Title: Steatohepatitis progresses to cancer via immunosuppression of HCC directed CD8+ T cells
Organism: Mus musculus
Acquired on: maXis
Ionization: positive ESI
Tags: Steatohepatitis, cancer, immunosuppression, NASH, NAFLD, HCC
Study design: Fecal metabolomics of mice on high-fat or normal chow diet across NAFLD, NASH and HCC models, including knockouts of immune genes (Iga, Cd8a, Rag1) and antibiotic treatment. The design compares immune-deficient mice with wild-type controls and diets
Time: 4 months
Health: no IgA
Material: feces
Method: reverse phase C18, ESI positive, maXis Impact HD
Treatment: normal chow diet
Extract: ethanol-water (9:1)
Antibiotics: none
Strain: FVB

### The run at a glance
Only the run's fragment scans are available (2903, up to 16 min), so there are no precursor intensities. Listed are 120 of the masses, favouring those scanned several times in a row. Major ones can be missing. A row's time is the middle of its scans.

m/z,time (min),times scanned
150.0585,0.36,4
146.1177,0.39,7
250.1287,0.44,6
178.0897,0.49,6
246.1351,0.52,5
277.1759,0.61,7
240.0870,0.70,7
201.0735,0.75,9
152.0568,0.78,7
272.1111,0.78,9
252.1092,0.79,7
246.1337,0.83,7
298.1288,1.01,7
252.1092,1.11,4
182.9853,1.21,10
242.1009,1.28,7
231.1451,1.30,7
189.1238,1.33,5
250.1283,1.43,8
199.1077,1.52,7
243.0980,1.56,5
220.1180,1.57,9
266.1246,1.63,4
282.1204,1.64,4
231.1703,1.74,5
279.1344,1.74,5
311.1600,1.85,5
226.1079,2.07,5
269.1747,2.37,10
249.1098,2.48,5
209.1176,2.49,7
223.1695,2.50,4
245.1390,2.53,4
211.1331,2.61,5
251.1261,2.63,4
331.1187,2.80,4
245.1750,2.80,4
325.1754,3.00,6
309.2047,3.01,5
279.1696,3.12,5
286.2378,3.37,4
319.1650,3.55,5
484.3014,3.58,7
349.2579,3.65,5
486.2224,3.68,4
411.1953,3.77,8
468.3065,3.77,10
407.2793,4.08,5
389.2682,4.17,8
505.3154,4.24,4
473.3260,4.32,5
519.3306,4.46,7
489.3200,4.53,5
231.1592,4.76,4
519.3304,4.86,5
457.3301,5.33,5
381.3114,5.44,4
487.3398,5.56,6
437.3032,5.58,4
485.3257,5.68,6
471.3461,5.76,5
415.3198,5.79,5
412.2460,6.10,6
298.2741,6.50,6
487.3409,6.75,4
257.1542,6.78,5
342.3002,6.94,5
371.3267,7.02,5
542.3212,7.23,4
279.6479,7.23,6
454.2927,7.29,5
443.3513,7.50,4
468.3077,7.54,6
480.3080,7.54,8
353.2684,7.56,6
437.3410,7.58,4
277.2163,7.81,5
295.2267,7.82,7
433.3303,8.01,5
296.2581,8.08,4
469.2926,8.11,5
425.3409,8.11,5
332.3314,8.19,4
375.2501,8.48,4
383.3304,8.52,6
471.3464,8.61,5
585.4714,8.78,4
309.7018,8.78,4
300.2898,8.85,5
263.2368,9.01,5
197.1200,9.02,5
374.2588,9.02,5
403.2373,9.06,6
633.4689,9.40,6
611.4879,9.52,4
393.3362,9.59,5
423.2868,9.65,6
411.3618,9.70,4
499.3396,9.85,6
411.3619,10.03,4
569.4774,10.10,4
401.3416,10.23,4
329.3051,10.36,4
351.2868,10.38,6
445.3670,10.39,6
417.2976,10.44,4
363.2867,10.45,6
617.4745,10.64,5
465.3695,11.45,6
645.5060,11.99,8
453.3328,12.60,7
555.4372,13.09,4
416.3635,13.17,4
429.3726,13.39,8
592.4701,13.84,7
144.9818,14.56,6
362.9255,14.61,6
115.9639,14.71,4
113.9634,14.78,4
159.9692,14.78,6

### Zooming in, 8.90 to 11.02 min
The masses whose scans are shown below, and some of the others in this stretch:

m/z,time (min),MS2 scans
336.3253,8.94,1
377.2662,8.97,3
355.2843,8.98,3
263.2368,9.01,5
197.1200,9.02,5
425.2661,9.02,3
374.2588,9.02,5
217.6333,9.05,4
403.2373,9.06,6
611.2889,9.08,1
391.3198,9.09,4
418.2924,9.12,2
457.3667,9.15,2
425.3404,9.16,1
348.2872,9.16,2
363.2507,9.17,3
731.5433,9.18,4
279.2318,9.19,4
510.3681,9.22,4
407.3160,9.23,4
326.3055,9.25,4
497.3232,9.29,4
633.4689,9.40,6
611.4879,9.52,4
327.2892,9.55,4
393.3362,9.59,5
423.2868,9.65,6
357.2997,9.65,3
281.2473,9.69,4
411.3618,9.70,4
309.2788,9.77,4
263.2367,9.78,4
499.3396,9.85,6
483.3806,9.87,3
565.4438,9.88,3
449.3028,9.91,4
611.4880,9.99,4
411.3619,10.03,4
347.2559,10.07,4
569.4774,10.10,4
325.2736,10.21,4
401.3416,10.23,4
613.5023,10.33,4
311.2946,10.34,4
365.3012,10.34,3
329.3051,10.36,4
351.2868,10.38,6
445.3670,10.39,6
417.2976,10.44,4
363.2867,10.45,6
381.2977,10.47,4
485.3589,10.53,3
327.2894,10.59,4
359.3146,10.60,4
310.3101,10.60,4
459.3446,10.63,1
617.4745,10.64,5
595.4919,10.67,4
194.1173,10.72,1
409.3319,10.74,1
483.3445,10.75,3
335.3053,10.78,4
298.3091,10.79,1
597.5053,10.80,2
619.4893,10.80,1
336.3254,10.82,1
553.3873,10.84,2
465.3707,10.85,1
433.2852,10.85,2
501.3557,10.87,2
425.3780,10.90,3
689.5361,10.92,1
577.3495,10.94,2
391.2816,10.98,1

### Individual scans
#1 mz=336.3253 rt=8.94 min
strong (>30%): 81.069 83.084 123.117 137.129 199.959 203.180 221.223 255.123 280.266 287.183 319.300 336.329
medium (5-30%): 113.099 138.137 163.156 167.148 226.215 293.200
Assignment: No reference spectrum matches. No formula scored well. Precursor loses NH3 to 319.300. Fragments with one fitting formula: 123.117 C9H15+.

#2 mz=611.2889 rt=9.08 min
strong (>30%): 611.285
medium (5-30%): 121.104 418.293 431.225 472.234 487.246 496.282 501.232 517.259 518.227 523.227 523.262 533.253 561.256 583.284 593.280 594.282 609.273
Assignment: Best ion formula, uncertain: C35H39N4O6+. This scan alone may not settle the call. Estimated probability 0.85.
Chance of each structure for C35H38N4O6 [M+H]+: CCc1c2[nH]c(c1C)C=C1NC(=C3c4[nH]c(c(C)c4C(=O)C3C(=O)OC)C=c3[nH]c(c(C=O)c3CC)=C2)C(CCC(=O)O)C1C: 0.11; C=Cc1c2[nH]c(c1C=O)C=C1NC(C3=c4[nH]c(c(C)c4=C(O)C3C(=O)OC)C=c3[nH]c(c(C)c3CC)=C2)C(CCC(=O)O)C1C: 0.05; other: 0.84
Assigned peaks: m/z 431.225 C31H29NO+•; m/z 472.234 C29H32N2O4+•; m/z 487.246 C29H33N3O4+•; m/z 496.282 C31H36N4O2+•; m/z 518.227 C29H32N3O6+; m/z 523.227 C35H29N3O2+•; m/z 533.253 C33H33N4O3+; m/z 594.282 C35H38N4O5+•; m/z 611.285 C35H39N4O6+ precursor

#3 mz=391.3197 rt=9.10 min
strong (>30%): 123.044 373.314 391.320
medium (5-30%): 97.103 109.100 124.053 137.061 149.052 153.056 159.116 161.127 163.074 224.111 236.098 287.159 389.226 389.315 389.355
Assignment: Best ion formula, uncertain: C25H43O3+. Estimated probability 0.58.
Assigned peaks: m/z 123.044 C7H7O2+; m/z 159.116 C12H15+; m/z 163.074 C10H11O2+; m/z 391.320 C25H43O3+ precursor

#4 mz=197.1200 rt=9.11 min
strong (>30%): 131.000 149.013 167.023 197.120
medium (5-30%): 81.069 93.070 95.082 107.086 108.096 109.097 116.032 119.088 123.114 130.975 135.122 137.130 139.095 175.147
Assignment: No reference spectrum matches. No formula scored well.

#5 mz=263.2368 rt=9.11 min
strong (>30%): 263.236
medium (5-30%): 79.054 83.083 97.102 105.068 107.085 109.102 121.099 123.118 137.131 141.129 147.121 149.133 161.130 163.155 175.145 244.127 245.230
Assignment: Ion formula C18H31O+; adduct and structure open.

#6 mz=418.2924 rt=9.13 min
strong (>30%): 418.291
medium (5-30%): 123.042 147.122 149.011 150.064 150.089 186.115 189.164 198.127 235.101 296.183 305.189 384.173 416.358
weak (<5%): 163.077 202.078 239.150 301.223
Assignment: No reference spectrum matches. No formula scored well.

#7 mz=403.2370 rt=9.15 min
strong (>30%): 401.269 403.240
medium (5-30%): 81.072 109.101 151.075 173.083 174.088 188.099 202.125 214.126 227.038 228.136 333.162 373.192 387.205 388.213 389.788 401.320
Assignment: Best ion formula, uncertain: C26H31N2O2+. This scan alone may not settle the call.

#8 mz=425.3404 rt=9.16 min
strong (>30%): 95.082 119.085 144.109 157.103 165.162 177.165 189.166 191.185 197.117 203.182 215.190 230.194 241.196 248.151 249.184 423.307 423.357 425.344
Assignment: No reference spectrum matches. No formula scored well. Fragments with one fitting formula: 119.085 C9H11+.

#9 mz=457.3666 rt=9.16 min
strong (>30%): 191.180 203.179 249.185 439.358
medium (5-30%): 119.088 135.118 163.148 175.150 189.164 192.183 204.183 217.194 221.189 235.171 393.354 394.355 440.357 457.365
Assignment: Tentatively Oleanolic acid, CC1(C)CCC2(C(=O)O)CCC3(C)C(=CCC4C5(C)CCC(O)C(C)(C)C5CCC43C)C2C1 or a related isomer (C30H48O3, [M+H]+). Estimated probability 0.66. Likely class: Prenol lipids.
Chance of each structure for C30H48O3 [M+H]+: Oleanolic acid, CC1(C)CCC2(C(=O)O)CCC3(C)C(=CCC4C5(C)CCC(O)C(C)(C)C5CCC43C)C2C1: 0.20; Ursolic acid, CC1CCC2(C(=O)O)CCC3(C)C(=CCC4C5(C)CCC(O)C(C)(C)C5CCC43C)C2C1C: 0.12; Katonic acid, CC1(C(=O)O)CCC2(C)CCC3(C)C(=CCC4C5(C)CCC(O)C(C)(C)C5CCC43C)C2C1: 0.07; Ursolic acid (Malol), CC1CC(C(=O)O)C2CCC3(C)C(=CCC4C5(C)CCC(O)C(C)(C)C5CCC43C)C2C1C: 0.05; Oleanolic Acid (Caryophyllin), CC1(C)CC(C(=O)O)C2CCC3(C)C(=CCC4C5(C)CCC(O)C(C)(C)C5CCC43C)C2C1: 0.05; other: 0.51
Assigned peaks: m/z 163.148 C12H19+; m/z 189.164 C14H21+; m/z 191.180 C14H23+; m/z 203.179 C15H23+; m/z 221.189 C15H25O+; m/z 249.185 C16H25O2+; m/z 439.358 C30H47O2+; m/z 457.365 C30H49O3+ precursor

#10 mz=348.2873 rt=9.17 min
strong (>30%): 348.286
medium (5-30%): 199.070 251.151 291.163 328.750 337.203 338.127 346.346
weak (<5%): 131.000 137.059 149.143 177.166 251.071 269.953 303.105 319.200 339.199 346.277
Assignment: Best ion formula, uncertain: C20H39NNaO2+. Another ion of the same compound would help confirm this.

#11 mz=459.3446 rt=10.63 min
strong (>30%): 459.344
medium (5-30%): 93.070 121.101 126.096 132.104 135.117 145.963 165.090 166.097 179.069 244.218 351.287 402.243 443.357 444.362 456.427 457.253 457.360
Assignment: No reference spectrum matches. No formula scored well. Fragments with one fitting formula: 135.117 C10H15+, 121.101 C9H13+, 93.070 C7H9+.

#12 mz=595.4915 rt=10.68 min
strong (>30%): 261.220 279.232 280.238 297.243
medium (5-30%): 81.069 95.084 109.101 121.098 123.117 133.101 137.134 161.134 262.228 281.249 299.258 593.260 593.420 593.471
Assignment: Ion formula C36H67O6+; adduct and structure open. Estimated probability 0.93.
Assigned peaks: m/z 81.069 C6H9+; m/z 109.101 C8H13+; m/z 123.117 C9H15+; m/z 133.101 C10H13+; m/z 279.232 C18H31O2+; m/z 297.243 C18H33O3+; m/z 299.258 C18H35O3+

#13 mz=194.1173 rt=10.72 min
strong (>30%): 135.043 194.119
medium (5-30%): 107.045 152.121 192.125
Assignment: Best ion formula, uncertain: C11H16NO2+.

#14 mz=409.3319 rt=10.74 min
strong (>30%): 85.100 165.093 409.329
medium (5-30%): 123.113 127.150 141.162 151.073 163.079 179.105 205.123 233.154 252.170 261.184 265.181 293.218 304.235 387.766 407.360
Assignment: Best ion formula, uncertain: C25H45O4+. This scan alone may not settle the call. Much of the strong signal is not assigned to this ion.

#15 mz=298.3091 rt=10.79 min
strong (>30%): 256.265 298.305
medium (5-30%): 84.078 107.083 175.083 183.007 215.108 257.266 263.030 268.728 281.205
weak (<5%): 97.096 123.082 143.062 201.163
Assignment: Ion formula C19H40NO+; adduct and structure open. This scan alone may not settle the call.

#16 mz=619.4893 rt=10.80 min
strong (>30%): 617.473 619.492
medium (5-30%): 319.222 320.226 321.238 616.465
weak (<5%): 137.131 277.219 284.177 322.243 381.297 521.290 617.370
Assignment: Best ion formula, uncertain: C36H68NaO6+. Another ion of the same compound would help confirm this.

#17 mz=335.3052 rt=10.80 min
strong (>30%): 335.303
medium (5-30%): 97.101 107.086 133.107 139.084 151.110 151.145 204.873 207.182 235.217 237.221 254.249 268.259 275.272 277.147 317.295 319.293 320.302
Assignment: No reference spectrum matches. No formula scored well. Precursor loses H2O to 317.295. Fragments with one fitting formula: 107.086 C8H11+, 97.101 C7H13+.

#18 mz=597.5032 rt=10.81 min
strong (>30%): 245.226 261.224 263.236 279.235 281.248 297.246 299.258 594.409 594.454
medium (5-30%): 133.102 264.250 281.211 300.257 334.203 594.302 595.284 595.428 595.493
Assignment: The ion at 299.258 would be the monomer if this is a proton-bound dimer. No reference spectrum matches. No formula scored well.

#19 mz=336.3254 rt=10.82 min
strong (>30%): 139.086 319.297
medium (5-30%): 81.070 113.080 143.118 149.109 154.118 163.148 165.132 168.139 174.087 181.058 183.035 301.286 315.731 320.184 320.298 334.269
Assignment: Best ion formula, uncertain: C22H42NO+. This scan alone may not settle the call.

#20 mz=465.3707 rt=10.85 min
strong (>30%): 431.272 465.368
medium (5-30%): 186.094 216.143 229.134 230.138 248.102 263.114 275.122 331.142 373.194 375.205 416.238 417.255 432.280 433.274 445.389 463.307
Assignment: Best ion formula, uncertain: C30H50NaO2+. Another ion of the same compound would help confirm this.

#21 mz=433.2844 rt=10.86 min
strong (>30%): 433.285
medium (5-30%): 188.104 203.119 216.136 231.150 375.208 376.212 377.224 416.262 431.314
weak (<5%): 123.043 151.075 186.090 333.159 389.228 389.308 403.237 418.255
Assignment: Best ion formula, uncertain: C28H37N2O2+. This scan alone may not settle the call.

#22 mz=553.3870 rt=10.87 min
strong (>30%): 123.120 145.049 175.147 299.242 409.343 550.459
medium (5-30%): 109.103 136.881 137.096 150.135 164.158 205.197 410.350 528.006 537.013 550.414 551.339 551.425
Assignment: Best ion formula, uncertain: C35H53O5+. This scan alone may not settle the call. Much of the strong signal is not assigned to this ion.

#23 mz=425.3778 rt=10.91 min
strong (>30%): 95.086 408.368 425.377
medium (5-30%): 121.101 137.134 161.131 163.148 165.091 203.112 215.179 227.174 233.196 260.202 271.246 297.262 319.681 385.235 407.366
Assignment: Ion formula C30H49O+; adduct and structure open.

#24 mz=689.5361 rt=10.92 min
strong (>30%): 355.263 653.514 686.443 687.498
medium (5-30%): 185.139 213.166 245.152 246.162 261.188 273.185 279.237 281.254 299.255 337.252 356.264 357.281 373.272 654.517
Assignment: Ion formula C42H73O7+; adduct and structure open. This scan alone may not settle the call.

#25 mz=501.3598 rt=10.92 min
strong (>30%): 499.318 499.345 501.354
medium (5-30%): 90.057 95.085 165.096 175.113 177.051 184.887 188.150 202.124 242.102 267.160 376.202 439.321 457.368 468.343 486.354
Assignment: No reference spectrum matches. No formula scored well. Fragments with one fitting formula: 95.085 C7H11+.

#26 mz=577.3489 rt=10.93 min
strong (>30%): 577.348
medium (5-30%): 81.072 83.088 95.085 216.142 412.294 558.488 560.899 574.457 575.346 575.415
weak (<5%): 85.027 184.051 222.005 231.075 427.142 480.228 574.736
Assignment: Best ion formula, uncertain: C34H50NaO6+. Another ion of the same compound would help confirm this.

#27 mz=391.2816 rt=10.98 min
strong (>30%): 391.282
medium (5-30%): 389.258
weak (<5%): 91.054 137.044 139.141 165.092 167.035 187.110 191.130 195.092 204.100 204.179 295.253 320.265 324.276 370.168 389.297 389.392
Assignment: Best ion formula, uncertain: C22H40NaO4+. Another ion of the same compound would help confirm this.

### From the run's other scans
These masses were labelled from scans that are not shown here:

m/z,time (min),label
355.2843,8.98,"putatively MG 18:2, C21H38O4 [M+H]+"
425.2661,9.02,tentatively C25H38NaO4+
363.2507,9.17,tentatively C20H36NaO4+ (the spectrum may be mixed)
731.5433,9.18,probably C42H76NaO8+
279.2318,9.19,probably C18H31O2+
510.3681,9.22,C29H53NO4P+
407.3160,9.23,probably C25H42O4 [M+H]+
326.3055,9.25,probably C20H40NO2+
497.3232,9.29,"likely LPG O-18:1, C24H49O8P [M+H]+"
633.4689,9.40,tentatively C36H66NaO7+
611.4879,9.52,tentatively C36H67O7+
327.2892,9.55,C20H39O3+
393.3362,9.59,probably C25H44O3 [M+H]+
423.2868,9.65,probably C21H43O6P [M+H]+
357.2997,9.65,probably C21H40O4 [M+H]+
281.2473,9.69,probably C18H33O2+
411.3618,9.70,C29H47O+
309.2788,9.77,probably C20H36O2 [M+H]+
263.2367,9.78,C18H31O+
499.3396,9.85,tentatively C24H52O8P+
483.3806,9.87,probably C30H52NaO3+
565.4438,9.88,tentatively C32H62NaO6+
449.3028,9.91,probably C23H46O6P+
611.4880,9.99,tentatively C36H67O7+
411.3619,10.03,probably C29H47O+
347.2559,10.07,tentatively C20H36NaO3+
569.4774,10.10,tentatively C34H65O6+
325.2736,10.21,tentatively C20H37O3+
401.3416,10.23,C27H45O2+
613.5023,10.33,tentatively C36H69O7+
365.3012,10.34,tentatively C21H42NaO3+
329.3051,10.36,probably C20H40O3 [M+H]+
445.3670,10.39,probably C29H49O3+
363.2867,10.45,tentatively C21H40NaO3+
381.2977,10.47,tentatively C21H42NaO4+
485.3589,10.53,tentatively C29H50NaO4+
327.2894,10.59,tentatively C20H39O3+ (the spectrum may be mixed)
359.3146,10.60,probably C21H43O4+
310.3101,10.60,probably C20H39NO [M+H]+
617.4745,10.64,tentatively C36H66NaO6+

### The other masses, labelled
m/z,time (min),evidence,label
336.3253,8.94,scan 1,unknown
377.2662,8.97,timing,probably [M+Na]+ of the molecule that gives 355.2843 (putatively MG 18:2)
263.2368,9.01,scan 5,probably C18H31O+
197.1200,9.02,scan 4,unknown
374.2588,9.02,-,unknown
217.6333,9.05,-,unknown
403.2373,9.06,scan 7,tentatively C26H31N2O2+
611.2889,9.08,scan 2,tentatively C35H39N4O6+
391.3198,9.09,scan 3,tentatively C25H43O3+
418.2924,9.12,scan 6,unknown
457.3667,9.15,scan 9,"tentatively Oleanolic acid or an isomer, C30H48O3 [M+H]+"
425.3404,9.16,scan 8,unknown
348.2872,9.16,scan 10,tentatively C20H39NNaO2+
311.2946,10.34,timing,probably [M+H-H2O]+ of the molecule that gives 329.3051 (C20H40O3)
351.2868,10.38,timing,probably [M+Na]+ of the molecule that gives 329.3051 (C20H40O3)
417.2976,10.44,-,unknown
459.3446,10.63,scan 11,unknown
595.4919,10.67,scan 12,C36H67O6+
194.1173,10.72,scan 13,tentatively C11H16NO2+
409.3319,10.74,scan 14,tentatively C25H45O4+ (the spectrum may be mixed)
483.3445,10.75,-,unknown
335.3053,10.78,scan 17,unknown
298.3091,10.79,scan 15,probably C19H40NO+
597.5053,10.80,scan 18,unknown
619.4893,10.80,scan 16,tentatively C36H68NaO6+
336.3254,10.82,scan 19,tentatively C22H42NO+
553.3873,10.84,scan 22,tentatively C35H53O5+ (the spectrum may be mixed)
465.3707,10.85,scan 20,tentatively C30H50NaO2+
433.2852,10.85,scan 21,tentatively C28H37N2O2+
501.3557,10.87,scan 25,unknown
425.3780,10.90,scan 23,probably C30H49O+
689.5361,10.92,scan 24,probably C42H73O7+
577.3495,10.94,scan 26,tentatively C34H50NaO6+
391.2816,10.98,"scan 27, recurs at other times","tentatively C22H40NaO4+ (perhaps background, or a peak's tail)"

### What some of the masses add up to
- At 8.98 min, 2 masses probably come from one molecule, putatively MG 18:2 (C21H38O4): 355.2843 [M+H]+ and 377.2662 [M+Na]+.
- At 10.36 min, 3 masses probably come from one molecule, C20H40O3: 329.3051 [M+H]+, 351.2868 [M+Na]+ and 311.2946 [M+H-H2O]+.